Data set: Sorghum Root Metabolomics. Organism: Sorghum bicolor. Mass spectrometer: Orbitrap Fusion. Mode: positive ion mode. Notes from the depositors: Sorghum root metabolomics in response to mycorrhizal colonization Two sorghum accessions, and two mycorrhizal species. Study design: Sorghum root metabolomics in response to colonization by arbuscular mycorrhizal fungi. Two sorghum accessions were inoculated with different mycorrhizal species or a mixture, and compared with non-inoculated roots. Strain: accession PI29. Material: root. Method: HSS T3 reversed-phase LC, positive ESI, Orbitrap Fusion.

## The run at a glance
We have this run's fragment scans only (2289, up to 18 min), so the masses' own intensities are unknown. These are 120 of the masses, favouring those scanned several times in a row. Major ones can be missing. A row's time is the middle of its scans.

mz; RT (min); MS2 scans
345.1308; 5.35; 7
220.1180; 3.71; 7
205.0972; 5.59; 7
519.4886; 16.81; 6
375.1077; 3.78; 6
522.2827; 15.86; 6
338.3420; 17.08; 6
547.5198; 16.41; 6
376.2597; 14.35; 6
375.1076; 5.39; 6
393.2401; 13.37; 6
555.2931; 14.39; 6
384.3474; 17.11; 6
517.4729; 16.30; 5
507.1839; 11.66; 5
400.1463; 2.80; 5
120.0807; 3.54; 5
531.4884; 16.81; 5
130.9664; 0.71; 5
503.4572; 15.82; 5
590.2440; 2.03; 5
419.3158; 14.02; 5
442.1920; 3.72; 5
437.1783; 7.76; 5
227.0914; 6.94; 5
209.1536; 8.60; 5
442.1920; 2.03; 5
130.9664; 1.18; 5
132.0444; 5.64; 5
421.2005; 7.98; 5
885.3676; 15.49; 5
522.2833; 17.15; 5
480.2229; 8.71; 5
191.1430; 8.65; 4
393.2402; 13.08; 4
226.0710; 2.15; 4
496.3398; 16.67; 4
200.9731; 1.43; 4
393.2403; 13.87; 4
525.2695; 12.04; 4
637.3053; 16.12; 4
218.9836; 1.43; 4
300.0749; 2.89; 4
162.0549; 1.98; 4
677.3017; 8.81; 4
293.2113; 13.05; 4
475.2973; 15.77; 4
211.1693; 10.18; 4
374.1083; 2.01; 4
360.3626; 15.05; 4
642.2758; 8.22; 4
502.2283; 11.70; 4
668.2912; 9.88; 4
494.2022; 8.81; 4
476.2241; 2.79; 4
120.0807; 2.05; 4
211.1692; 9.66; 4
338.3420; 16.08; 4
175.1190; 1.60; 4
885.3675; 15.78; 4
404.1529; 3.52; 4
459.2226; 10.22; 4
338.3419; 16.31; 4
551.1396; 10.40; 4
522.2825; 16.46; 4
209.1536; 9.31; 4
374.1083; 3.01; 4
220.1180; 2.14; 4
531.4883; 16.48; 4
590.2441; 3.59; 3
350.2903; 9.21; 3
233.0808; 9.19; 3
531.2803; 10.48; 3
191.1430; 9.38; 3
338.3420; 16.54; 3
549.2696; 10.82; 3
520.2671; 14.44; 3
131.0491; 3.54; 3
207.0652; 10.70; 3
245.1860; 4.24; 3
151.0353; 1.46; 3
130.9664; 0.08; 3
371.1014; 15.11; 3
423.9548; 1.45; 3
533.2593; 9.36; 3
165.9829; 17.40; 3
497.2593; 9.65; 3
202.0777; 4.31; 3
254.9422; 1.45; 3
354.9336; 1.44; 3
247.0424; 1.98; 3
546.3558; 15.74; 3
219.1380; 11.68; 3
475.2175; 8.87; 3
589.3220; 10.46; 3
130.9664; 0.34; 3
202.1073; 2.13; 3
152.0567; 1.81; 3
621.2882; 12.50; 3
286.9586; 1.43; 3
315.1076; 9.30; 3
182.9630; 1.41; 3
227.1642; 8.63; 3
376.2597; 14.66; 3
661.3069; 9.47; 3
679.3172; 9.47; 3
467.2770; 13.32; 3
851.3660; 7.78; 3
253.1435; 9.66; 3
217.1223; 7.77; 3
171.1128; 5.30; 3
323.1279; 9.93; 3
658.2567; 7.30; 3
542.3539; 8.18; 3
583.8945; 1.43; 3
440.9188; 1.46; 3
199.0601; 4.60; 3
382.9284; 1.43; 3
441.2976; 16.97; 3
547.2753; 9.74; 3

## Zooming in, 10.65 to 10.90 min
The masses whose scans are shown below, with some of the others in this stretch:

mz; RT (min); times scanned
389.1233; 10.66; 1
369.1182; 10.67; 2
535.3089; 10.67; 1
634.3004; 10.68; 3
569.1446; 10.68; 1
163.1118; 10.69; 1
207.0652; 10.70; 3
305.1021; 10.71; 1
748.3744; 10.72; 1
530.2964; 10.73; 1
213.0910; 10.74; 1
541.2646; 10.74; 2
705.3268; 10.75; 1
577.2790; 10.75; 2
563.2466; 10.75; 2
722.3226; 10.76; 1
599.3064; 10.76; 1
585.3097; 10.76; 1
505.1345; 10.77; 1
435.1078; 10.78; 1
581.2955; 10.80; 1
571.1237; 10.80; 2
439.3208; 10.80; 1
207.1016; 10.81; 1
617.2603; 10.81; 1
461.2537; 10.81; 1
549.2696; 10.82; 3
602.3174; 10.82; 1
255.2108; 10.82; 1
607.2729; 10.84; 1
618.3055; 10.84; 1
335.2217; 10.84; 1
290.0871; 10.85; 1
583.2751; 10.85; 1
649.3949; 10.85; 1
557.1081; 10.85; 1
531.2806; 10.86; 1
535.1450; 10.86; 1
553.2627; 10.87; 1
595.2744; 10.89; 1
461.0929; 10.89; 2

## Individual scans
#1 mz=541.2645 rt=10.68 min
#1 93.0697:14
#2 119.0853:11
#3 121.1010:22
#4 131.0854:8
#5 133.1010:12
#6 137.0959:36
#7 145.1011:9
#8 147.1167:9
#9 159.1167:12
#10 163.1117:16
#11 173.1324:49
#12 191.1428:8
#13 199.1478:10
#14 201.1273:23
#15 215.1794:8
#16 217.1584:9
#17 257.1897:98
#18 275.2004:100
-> Composition C27H41O11+; not identified further.
Annotated peaks:
  93.0697 C7H9+
  119.0853 C9H11+
  121.1010 C9H13+
  131.0854 C10H11+
  133.1010 C10H13+
  137.0959 C9H13O+
  145.1011 C11H13+
  147.1167 C11H15+
  159.1167 C12H15+
  163.1117 C11H15O+
  173.1324 C13H17+
  191.1428 C13H19O+
  199.1478 C15H19+
  201.1273 C14H17O+
  215.1794 C16H23+
  217.1584 C15H21O+
  257.1897 C18H25O+
  275.2004 C18H27O2+

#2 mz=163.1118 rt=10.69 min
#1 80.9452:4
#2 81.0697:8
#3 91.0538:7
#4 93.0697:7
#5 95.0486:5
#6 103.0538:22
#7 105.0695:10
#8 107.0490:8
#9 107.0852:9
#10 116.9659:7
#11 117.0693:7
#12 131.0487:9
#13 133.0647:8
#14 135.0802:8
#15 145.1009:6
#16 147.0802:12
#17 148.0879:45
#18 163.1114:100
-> Composition C11H15O+; not identified further.
Annotated peaks:
  81.0697 C6H9+ (loss of C5H6O)
  91.0538 C7H7+ (loss of C4H8O)
  93.0697 C7H9+ (loss of C4H6O)
  95.0486 C6H7O+ (loss of C5H8)
  103.0538 C8H7+ (loss of C3H8O)
  105.0695 C8H9+ (loss of C3H6O)
  107.0490 C7H7O+ (loss of C4H8)
  107.0852 C8H11+ (loss of C3H4O)
  117.0693 C9H9+ (loss of C2H6O)
  133.0647 C9H9O+ (loss of C2H6)
  135.0802 C9H11O+ (loss of C2H4)
  145.1009 C11H13+ (loss of H2O)
  147.0802 C10H11O+ (loss of CH4)
  148.0879 C10H12O+•
  163.1114 precursor

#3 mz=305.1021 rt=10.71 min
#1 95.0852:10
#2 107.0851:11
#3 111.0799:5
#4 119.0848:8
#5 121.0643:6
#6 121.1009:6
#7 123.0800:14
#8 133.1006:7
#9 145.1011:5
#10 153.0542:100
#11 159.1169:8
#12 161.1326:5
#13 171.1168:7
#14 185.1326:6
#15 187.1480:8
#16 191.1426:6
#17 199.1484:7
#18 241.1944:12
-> Composition C16H17O6+; not identified further.
Annotated peaks:
  95.0852 C7H11+
  107.0851 C8H11+
  111.0799 C7H11O+
  119.0848 C9H11+
  121.0643 C8H9O+
  121.1009 C9H13+
  123.0800 C8H11O+
  133.1006 C10H13+
  145.1011 C11H13+
  153.0542 C8H9O3+
  159.1169 C12H15+
  171.1168 C13H15+

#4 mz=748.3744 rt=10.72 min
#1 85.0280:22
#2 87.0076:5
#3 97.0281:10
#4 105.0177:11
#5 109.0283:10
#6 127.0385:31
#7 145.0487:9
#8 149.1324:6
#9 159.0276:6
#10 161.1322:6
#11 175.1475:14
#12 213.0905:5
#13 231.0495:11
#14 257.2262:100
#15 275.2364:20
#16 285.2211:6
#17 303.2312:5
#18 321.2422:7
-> Ion C35H58NO16+, likely [M+NH4]+ of C35H54O16; structure open.
Annotated peaks:
  85.0280 C4H5O2+
  87.0076 C3H3O3+
  97.0281 C5H5O2+
  105.0177 C3H5O4+
  109.0283 C6H5O2+
  127.0385 C6H7O3+
  145.0487 C6H9O4+
  149.1324 C11H17+
  159.0276 C6H7O5+
  161.1322 C12H17+
  175.1475 C13H19+
  213.0905 C14H13O2+
  231.0495 C9H11O7+
  257.2262 C19H29+
  275.2364 C19H31O+
  285.2211 C20H29O+
  303.2312 C20H31O2+
  321.2422 C20H33O3+

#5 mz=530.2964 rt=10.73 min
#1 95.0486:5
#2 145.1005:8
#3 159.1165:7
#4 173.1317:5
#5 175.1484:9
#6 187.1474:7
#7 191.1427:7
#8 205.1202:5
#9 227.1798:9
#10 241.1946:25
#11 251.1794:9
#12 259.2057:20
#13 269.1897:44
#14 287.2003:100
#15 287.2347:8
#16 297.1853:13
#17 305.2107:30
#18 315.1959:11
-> Ion C26H44NO10+, likely [M+NH4]+ of C26H40O10; structure open.
Annotated peaks:
  95.0486 C6H7O+
  145.1005 C11H13+
  159.1165 C12H15+
  173.1317 C13H17+
  175.1484 C13H19+
  187.1474 C14H19+
  191.1427 C13H19O+
  241.1946 C18H25+
  251.1794 C19H23+
  259.2057 C18H27O+
  269.1897 C19H25O+
  287.2003 C19H27O2+
  305.2107 C19H29O3+

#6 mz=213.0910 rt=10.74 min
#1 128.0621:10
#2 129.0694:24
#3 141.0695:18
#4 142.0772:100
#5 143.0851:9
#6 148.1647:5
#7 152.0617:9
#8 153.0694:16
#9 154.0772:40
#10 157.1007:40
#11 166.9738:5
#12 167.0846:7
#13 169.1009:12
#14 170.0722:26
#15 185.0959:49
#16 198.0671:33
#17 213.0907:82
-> Composition C14H13O2+; not identified further.
Annotated peaks:
  129.0694 C10H9+ (loss of C4H4O2)
  141.0695 C11H9+ (loss of C3H4O2)
  142.0772 C11H10+•
  143.0851 C11H11+ (loss of C3H2O2)
  153.0694 C12H9+ (loss of C2H4O2)
  154.0772 C12H10+•
  157.1007 C12H13+ (loss of C2O2)
  167.0846 C13H11+ (loss of CH2O2)
  169.1009 C13H13+ (loss of CO2)
  170.0722 C12H10O+•
  185.0959 C13H13O+ (loss of CO)
  198.0671 C13H10O2+•
  213.0907 precursor

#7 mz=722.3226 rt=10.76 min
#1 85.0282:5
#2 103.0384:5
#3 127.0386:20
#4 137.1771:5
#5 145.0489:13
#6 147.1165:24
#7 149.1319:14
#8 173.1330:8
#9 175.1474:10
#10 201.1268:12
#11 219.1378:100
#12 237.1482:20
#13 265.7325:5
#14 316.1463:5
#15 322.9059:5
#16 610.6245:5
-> Small ions: 149.1319 C11H17+, 147.1165 C11H15+, 145.0489 C6H9O4+, 127.0386 C6H7O3+. No formula scored well. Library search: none.

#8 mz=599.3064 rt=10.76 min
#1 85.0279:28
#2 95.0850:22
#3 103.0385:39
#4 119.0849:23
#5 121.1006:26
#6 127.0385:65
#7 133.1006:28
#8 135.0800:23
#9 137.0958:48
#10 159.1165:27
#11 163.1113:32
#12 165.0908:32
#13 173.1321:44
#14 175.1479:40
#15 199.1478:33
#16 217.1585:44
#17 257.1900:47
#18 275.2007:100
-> Composition C30H47O12+; not identified further.
Annotated peaks:
  85.0279 C4H5O2+
  95.0850 C7H11+
  103.0385 C4H7O3+
  119.0849 C9H11+
  121.1006 C9H13+
  127.0385 C6H7O3+
  133.1006 C10H13+
  135.0800 C9H11O+
  137.0958 C9H13O+
  159.1165 C12H15+
  163.1113 C11H15O+
  165.0908 C10H13O2+
  173.1321 C13H17+
  175.1479 C13H19+
  199.1478 C15H19+
  217.1585 C15H21O+
  257.1900 C18H25O+

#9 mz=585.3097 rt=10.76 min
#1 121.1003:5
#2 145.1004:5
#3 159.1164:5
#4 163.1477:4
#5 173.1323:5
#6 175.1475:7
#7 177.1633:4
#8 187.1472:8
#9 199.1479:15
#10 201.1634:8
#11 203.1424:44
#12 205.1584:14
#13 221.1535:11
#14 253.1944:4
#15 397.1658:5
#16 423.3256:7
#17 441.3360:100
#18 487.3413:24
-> Ion C30H49O9S+, likely [M+H]+ of C30H48O9S; structure open.
Annotated peaks:
  121.1003 C9H13+
  145.1004 C11H13+
  159.1164 C12H15+
  163.1477 C12H19+
  173.1323 C13H17+
  175.1475 C13H19+
  177.1633 C13H21+
  187.1472 C14H19+
  199.1479 C15H19+
  201.1634 C15H21+
  203.1424 C14H19O+
  205.1584 C14H21O+
  221.1535 C14H21O2+
  253.1944 C19H25+
  397.1658 C20H29O6S+
  441.3360 C29H45O3+
  487.3413 C30H47O5+ (loss of H2O4S)

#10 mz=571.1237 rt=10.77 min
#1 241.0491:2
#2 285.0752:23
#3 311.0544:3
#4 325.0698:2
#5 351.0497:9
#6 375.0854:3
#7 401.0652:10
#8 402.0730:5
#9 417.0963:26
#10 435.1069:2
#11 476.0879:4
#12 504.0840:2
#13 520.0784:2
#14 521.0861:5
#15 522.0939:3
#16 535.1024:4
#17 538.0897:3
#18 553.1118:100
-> Ion C31H23O11+, likely [M+H]+ of C31H22O11; structure open.
Annotated peaks:
  285.0752 C16H13O5+
  351.0497 C19H11O7+
  401.0652 C23H13O7+
  417.0963 C24H17O7+
  521.0861 C30H17O9+
  553.1118 C31H21O10+ (loss of H2O)

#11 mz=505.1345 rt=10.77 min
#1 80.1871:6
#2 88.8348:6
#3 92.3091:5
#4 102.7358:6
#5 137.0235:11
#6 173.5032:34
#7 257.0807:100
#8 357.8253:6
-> Tentative composition C24H25O12+.
Candidates for C24H24O12 [M+H]+, with the chance of each:
  0.13 O=C(O)CC(=O)OCC1OC(Oc2ccc3c(c2)OCC(c2ccc(O)cc2)C3=O)C(O)C(O)C1O
  0.05 O=C(O)CC(=O)OCC1OC(Oc2ccc(C3CC(=O)c4ccc(O)cc4O3)cc2)C(O)C(O)C1O
  0.82 something else
Annotated peaks:
  137.0235 C7H5O3+
  257.0807 C15H13O4+

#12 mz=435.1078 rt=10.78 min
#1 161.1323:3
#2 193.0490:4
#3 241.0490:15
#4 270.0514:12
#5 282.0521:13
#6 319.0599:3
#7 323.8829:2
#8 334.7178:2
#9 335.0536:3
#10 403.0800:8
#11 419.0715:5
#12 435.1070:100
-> Formula C24H18O8 ([M+H]+), rings plus double bonds: 16. No structure assigned.
Annotated peaks:
  193.0490 C10H9O4+
  241.0490 C14H9O4+
  270.0514 C15H10O5+•
  282.0521 C16H10O5+•
  319.0599 C19H11O5+
  335.0536 C19H11O6+
  403.0800 C23H15O7+ (loss of CH4O)
  435.1070 precursor

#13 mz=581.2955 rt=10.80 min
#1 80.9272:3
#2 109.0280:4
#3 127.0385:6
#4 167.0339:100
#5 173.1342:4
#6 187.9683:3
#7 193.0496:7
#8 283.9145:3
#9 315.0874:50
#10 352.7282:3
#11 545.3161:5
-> Composition C30H45O11+; not identified further. This ion alone may not settle the call.
Annotated peaks:
  109.0280 C6H5O2+
  127.0385 C6H7O3+
  167.0339 C8H7O4+
  193.0496 C10H9O4+

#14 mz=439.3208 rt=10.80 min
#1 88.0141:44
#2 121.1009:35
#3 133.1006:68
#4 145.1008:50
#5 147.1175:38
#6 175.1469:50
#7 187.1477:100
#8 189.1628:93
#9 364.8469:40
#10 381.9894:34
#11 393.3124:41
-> Composition C29H43O3+; not identified further.
Annotated peaks:
  121.1009 C9H13+
  133.1006 C10H13+
  145.1008 C11H13+
  175.1469 C13H19+
  187.1477 C14H19+
  189.1628 C14H21+

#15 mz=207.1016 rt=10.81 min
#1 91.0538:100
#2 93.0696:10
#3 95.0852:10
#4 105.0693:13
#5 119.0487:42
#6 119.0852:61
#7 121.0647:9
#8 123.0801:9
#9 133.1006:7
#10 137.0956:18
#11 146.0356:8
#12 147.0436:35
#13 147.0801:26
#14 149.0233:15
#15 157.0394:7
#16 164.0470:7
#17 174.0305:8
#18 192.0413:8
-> Composition C12H15O3+; not identified further.
Annotated peaks:
  91.0538 C7H7+
  93.0696 C7H9+
  95.0852 C7H11+
  105.0693 C8H9+
  119.0487 C8H7O+ (loss of C4H8O2)
  119.0852 C9H11+ (loss of C3H4O3)
  121.0647 C8H9O+ (loss of C4H6O2)
  123.0801 C8H11O+ (loss of C4H4O2)
  133.1006 C10H13+ (loss of C2H2O3)
  137.0956 C9H13O+ (loss of C3H2O2)
  147.0436 C9H7O2+ (loss of C3H8O)
  147.0801 C10H11O+ (loss of C2H4O2)
  149.0233 C8H5O3+ (loss of C4H10)

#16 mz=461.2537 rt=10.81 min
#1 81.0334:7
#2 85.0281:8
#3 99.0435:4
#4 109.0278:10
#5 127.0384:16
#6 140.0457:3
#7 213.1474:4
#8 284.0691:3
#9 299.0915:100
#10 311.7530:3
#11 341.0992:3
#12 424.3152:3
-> Small ions: 127.0384 C6H7O3+, 109.0278 C6H5O2+, 85.0281 C4H5O2+, 81.0334 C5H5O+. No formula scored well. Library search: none.

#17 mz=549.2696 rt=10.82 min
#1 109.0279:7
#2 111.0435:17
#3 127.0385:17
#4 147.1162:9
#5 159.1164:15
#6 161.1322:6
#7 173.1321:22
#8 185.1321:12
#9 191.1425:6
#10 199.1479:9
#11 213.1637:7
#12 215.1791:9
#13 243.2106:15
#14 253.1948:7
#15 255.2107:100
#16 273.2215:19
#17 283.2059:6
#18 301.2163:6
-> Tentative composition C29H41O10+.
Annotated peaks:
  109.0279 C6H5O2+
  111.0435 C6H7O2+
  127.0385 C6H7O3+
  147.1162 C11H15+
  159.1164 C12H15+
  161.1322 C12H17+
  173.1321 C13H17+
  185.1321 C14H17+
  191.1425 C13H19O+
  199.1479 C15H19+
  213.1637 C16H21+
  215.1791 C16H23+
  243.2106 C18H27+
  253.1948 C19H25+
  255.2107 C19H27+

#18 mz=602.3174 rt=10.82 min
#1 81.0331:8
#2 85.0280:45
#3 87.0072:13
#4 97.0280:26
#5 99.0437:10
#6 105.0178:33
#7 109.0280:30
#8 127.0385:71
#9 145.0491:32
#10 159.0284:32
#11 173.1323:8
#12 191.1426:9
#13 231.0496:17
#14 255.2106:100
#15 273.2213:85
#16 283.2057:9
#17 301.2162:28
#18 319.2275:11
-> Ion C29H48NO12+, likely [M+NH4]+ of C29H44O12; structure open.
Annotated peaks:
  81.0331 C5H5O+
  85.0280 C4H5O2+
  87.0072 C3H3O3+
  97.0280 C5H5O2+
  99.0437 C5H7O2+
  105.0178 C3H5O4+
  109.0280 C6H5O2+
  127.0385 C6H7O3+
  145.0491 C6H9O4+
  159.0284 C6H7O5+
  173.1323 C13H17+
  191.1426 C13H19O+
  231.0496 C9H11O7+
  255.2106 C19H27+
  273.2213 C19H29O+
  283.2057 C20H27O+
  319.2275 C23H29N+•

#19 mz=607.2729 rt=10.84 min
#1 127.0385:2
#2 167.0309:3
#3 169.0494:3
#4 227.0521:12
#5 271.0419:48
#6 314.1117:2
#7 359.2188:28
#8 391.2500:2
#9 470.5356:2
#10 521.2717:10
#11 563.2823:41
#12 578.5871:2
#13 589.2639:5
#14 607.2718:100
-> Comes out with scan 18, and the two masses fit one molecule, C29H44O12, as [M+NH4]+ there and [M+Na]+ here. The ion is then C29H44NaO12+.
Annotated peaks:
  127.0385 C6H7O3+
  167.0309 C6H8NaO4+
  169.0494 C8H9O4+
  227.0521 C8H12NaO6+
  271.0419 C9H12NaO8+
  359.2188 C20H32NaO4+
  563.2823 C28H44NaO10+ (loss of CO2)
  607.2718 precursor

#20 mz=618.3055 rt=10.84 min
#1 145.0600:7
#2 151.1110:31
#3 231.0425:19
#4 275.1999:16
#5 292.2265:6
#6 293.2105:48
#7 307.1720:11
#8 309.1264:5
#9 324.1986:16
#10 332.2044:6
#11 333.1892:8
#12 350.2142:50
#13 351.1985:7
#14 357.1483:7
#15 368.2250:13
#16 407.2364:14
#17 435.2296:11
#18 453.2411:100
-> Ion C28H48N3O10S+, likely [M+H]+ of C28H47N3O10S; structure open.
Annotated peaks:
  145.0600 C5H9N2O3+
  151.1110 C10H15O+
  275.1999 C18H27O2+
  292.2265 C18H30NO2+
  293.2105 C18H29O3+
  307.1720 C18H27O2S+
  324.1986 C18H30NO2S+
  333.1892 C16H29O7+
  350.2142 C20H32NO2S+
  351.1985 C20H31O3S+
  357.1483 C12H25N2O10+
  368.2250 C20H34NO3S+
  407.2364 C18H35N2O8+
  435.2296 C23H35N2O4S+
  453.2411 C23H37N2O5S+

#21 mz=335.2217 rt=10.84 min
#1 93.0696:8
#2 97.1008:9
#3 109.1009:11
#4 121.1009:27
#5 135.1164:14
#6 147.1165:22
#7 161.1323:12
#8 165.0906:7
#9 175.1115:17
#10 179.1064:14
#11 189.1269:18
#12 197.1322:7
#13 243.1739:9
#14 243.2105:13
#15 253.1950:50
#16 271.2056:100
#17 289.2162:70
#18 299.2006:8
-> Ion C20H31O4+, likely [M+H]+ of C20H30O4; structure open.
Candidates for C20H30O4 [M+H]+, with the chance of each:
  0.11 C=CC1(C)CC(O)C2(CCC3C(C)(C(=O)O)CCCC3(C)C2=O)C1
  0.05 8alpha-8-Hydroxy-12-oxo-13-abieten-18-oic acid, CC(C)C1=CC2(O)CCC3C(C)(C(=O)O)CCCC3(C)C2CC1=O
  0.04 CC1C(=O)C23CCC4C(C)(C(=O)O)CCCC4(C)C2(O)CCC1C3
  0.80 something else
Annotated peaks:
  93.0696 C7H9+
  97.1008 C7H13+
  109.1009 C8H13+
  121.1009 C9H13+
  135.1164 C10H15+
  147.1165 C11H15+
  161.1323 C12H17+
  165.0906 C10H13O2+
  175.1115 C12H15O+
  179.1064 C11H15O2+
  189.1269 C13H17O+
  243.1739 C17H23O+ (loss of C3H8O3)
  243.2105 C18H27+ (loss of C2H4O4)
  253.1950 C19H25+
  271.2056 C19H27O+ (loss of CH2O2 + H2O)

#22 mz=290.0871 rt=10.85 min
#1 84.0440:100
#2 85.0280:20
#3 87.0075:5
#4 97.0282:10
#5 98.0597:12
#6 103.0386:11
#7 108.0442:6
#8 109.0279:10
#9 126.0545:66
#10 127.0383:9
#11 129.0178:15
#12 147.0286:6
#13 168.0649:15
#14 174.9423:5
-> Composition C11H16NO8+; not identified further.
Annotated peaks:
  84.0440 C4H6NO+
  85.0280 C4H5O2+
  87.0075 C3H3O3+
  97.0282 C5H5O2+
  98.0597 C5H8NO+
  103.0386 C4H7O3+
  108.0442 C6H6NO+
  109.0279 C6H5O2+
  126.0545 C6H8NO2+
  127.0383 C6H7O3+
  129.0178 C5H5O4+
  147.0286 C5H7O5+
  168.0649 C8H10NO3+

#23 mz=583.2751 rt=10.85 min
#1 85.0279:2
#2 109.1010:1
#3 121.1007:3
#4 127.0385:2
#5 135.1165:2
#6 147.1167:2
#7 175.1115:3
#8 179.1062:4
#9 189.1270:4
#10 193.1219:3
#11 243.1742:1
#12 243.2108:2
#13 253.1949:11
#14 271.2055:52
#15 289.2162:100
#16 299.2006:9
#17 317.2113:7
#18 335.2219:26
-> Ion C29H43O12+, likely [M+H]+ of C29H42O12; structure open.
Annotated peaks:
  189.1270 C13H17O+
  253.1949 C19H25+
  271.2055 C19H27O+
  289.2162 C19H29O2+

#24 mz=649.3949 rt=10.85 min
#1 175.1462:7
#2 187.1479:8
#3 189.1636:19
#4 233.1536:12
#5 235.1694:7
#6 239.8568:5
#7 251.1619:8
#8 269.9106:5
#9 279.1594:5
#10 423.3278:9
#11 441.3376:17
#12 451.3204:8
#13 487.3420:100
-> Ion C36H57O10+, likely [M+H]+ of C36H56O10; structure open.

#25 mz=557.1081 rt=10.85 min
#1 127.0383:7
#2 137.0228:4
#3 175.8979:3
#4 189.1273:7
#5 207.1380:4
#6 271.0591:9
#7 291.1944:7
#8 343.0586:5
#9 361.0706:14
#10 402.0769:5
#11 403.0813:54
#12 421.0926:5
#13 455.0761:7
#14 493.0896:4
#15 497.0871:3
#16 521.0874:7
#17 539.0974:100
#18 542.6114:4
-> Ion C30H21O11+, likely [M+H]+ of C30H20O11; structure open.

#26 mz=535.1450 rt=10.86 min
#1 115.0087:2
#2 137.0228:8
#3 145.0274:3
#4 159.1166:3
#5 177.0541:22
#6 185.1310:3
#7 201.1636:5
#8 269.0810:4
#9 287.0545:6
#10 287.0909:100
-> Composition C25H27O13+; not identified further. Class: Flavonoids.
Annotated peaks:
  137.0228 C7H5O3+
  177.0541 C10H9O3+
  201.1636 C15H21+
  287.0545 C15H11O6+
  287.0909 C16H15O5+

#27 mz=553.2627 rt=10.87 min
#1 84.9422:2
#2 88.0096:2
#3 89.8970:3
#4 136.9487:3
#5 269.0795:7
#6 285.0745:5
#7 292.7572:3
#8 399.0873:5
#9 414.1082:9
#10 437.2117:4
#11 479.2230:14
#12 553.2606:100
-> Tentative composition C26H42NaO11+. A better scan would help confirm this.
Annotated peaks:
  269.0795 C16H13O4+
  285.0745 C16H13O5+
  399.0873 C15H20NaO11+
  479.2230 C23H36NaO9+ (loss of C3H6O2)
  553.2606 precursor

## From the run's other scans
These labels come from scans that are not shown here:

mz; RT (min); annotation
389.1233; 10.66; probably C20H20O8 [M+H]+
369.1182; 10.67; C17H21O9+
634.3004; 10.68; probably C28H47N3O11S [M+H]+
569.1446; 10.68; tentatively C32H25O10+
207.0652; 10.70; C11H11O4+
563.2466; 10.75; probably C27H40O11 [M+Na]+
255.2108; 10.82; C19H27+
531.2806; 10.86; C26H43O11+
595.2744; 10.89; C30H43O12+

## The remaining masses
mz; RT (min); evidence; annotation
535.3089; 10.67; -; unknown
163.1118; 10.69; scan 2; C11H15O+
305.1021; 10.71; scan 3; C16H17O6+
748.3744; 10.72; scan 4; probably C35H54O16 [M+NH4]+
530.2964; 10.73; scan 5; probably C26H40O10 [M+NH4]+
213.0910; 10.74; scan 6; C14H13O2+
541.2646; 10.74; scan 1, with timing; probably [M+H]+ of the molecule that gives 563.2466 (C27H40O11)
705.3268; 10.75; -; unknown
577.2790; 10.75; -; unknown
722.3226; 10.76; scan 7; unknown
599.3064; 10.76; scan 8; C30H47O12+
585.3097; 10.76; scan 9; probably C30H48O9S [M+H]+
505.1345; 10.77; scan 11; tentatively C24H25O12+
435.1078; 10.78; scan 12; probably C24H18O8 [M+H]+
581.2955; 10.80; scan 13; probably C30H45O11+
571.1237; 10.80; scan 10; probably C31H22O11 [M+H]+
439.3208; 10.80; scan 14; C29H43O3+
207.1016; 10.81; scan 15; C12H15O3+
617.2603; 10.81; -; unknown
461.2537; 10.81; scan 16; unknown
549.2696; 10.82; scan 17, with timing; probably [M+H-2H2O]+ of the molecule that gives 602.3174 (C29H44O12)
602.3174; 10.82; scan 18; probably C29H44O12 [M+NH4]+
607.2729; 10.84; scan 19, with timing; probably [M+Na]+ of the molecule that gives 602.3174 (C29H44O12)
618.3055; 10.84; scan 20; probably C28H47N3O10S [M+H]+
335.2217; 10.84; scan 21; probably C20H30O4 [M+H]+
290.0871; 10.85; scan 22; C11H16NO8+
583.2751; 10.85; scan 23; probably C29H42O12 [M+H]+
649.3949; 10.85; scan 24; probably C36H56O10 [M+H]+
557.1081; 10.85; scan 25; probably C30H20O11 [M+H]+
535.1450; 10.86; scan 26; C25H27O13+
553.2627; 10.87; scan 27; tentatively C26H42NaO11+
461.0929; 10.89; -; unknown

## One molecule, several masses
- At 10.75 min, 2 masses probably come from one molecule, C27H40O11: 563.2466 [M+Na]+ and 541.2646 [M+H]+.
- At 10.82 min, 3 masses probably come from one molecule, C29H44O12: 602.3174 [M+NH4]+, 607.2729 [M+Na]+ and 549.2696 [M+H-2H2O]+.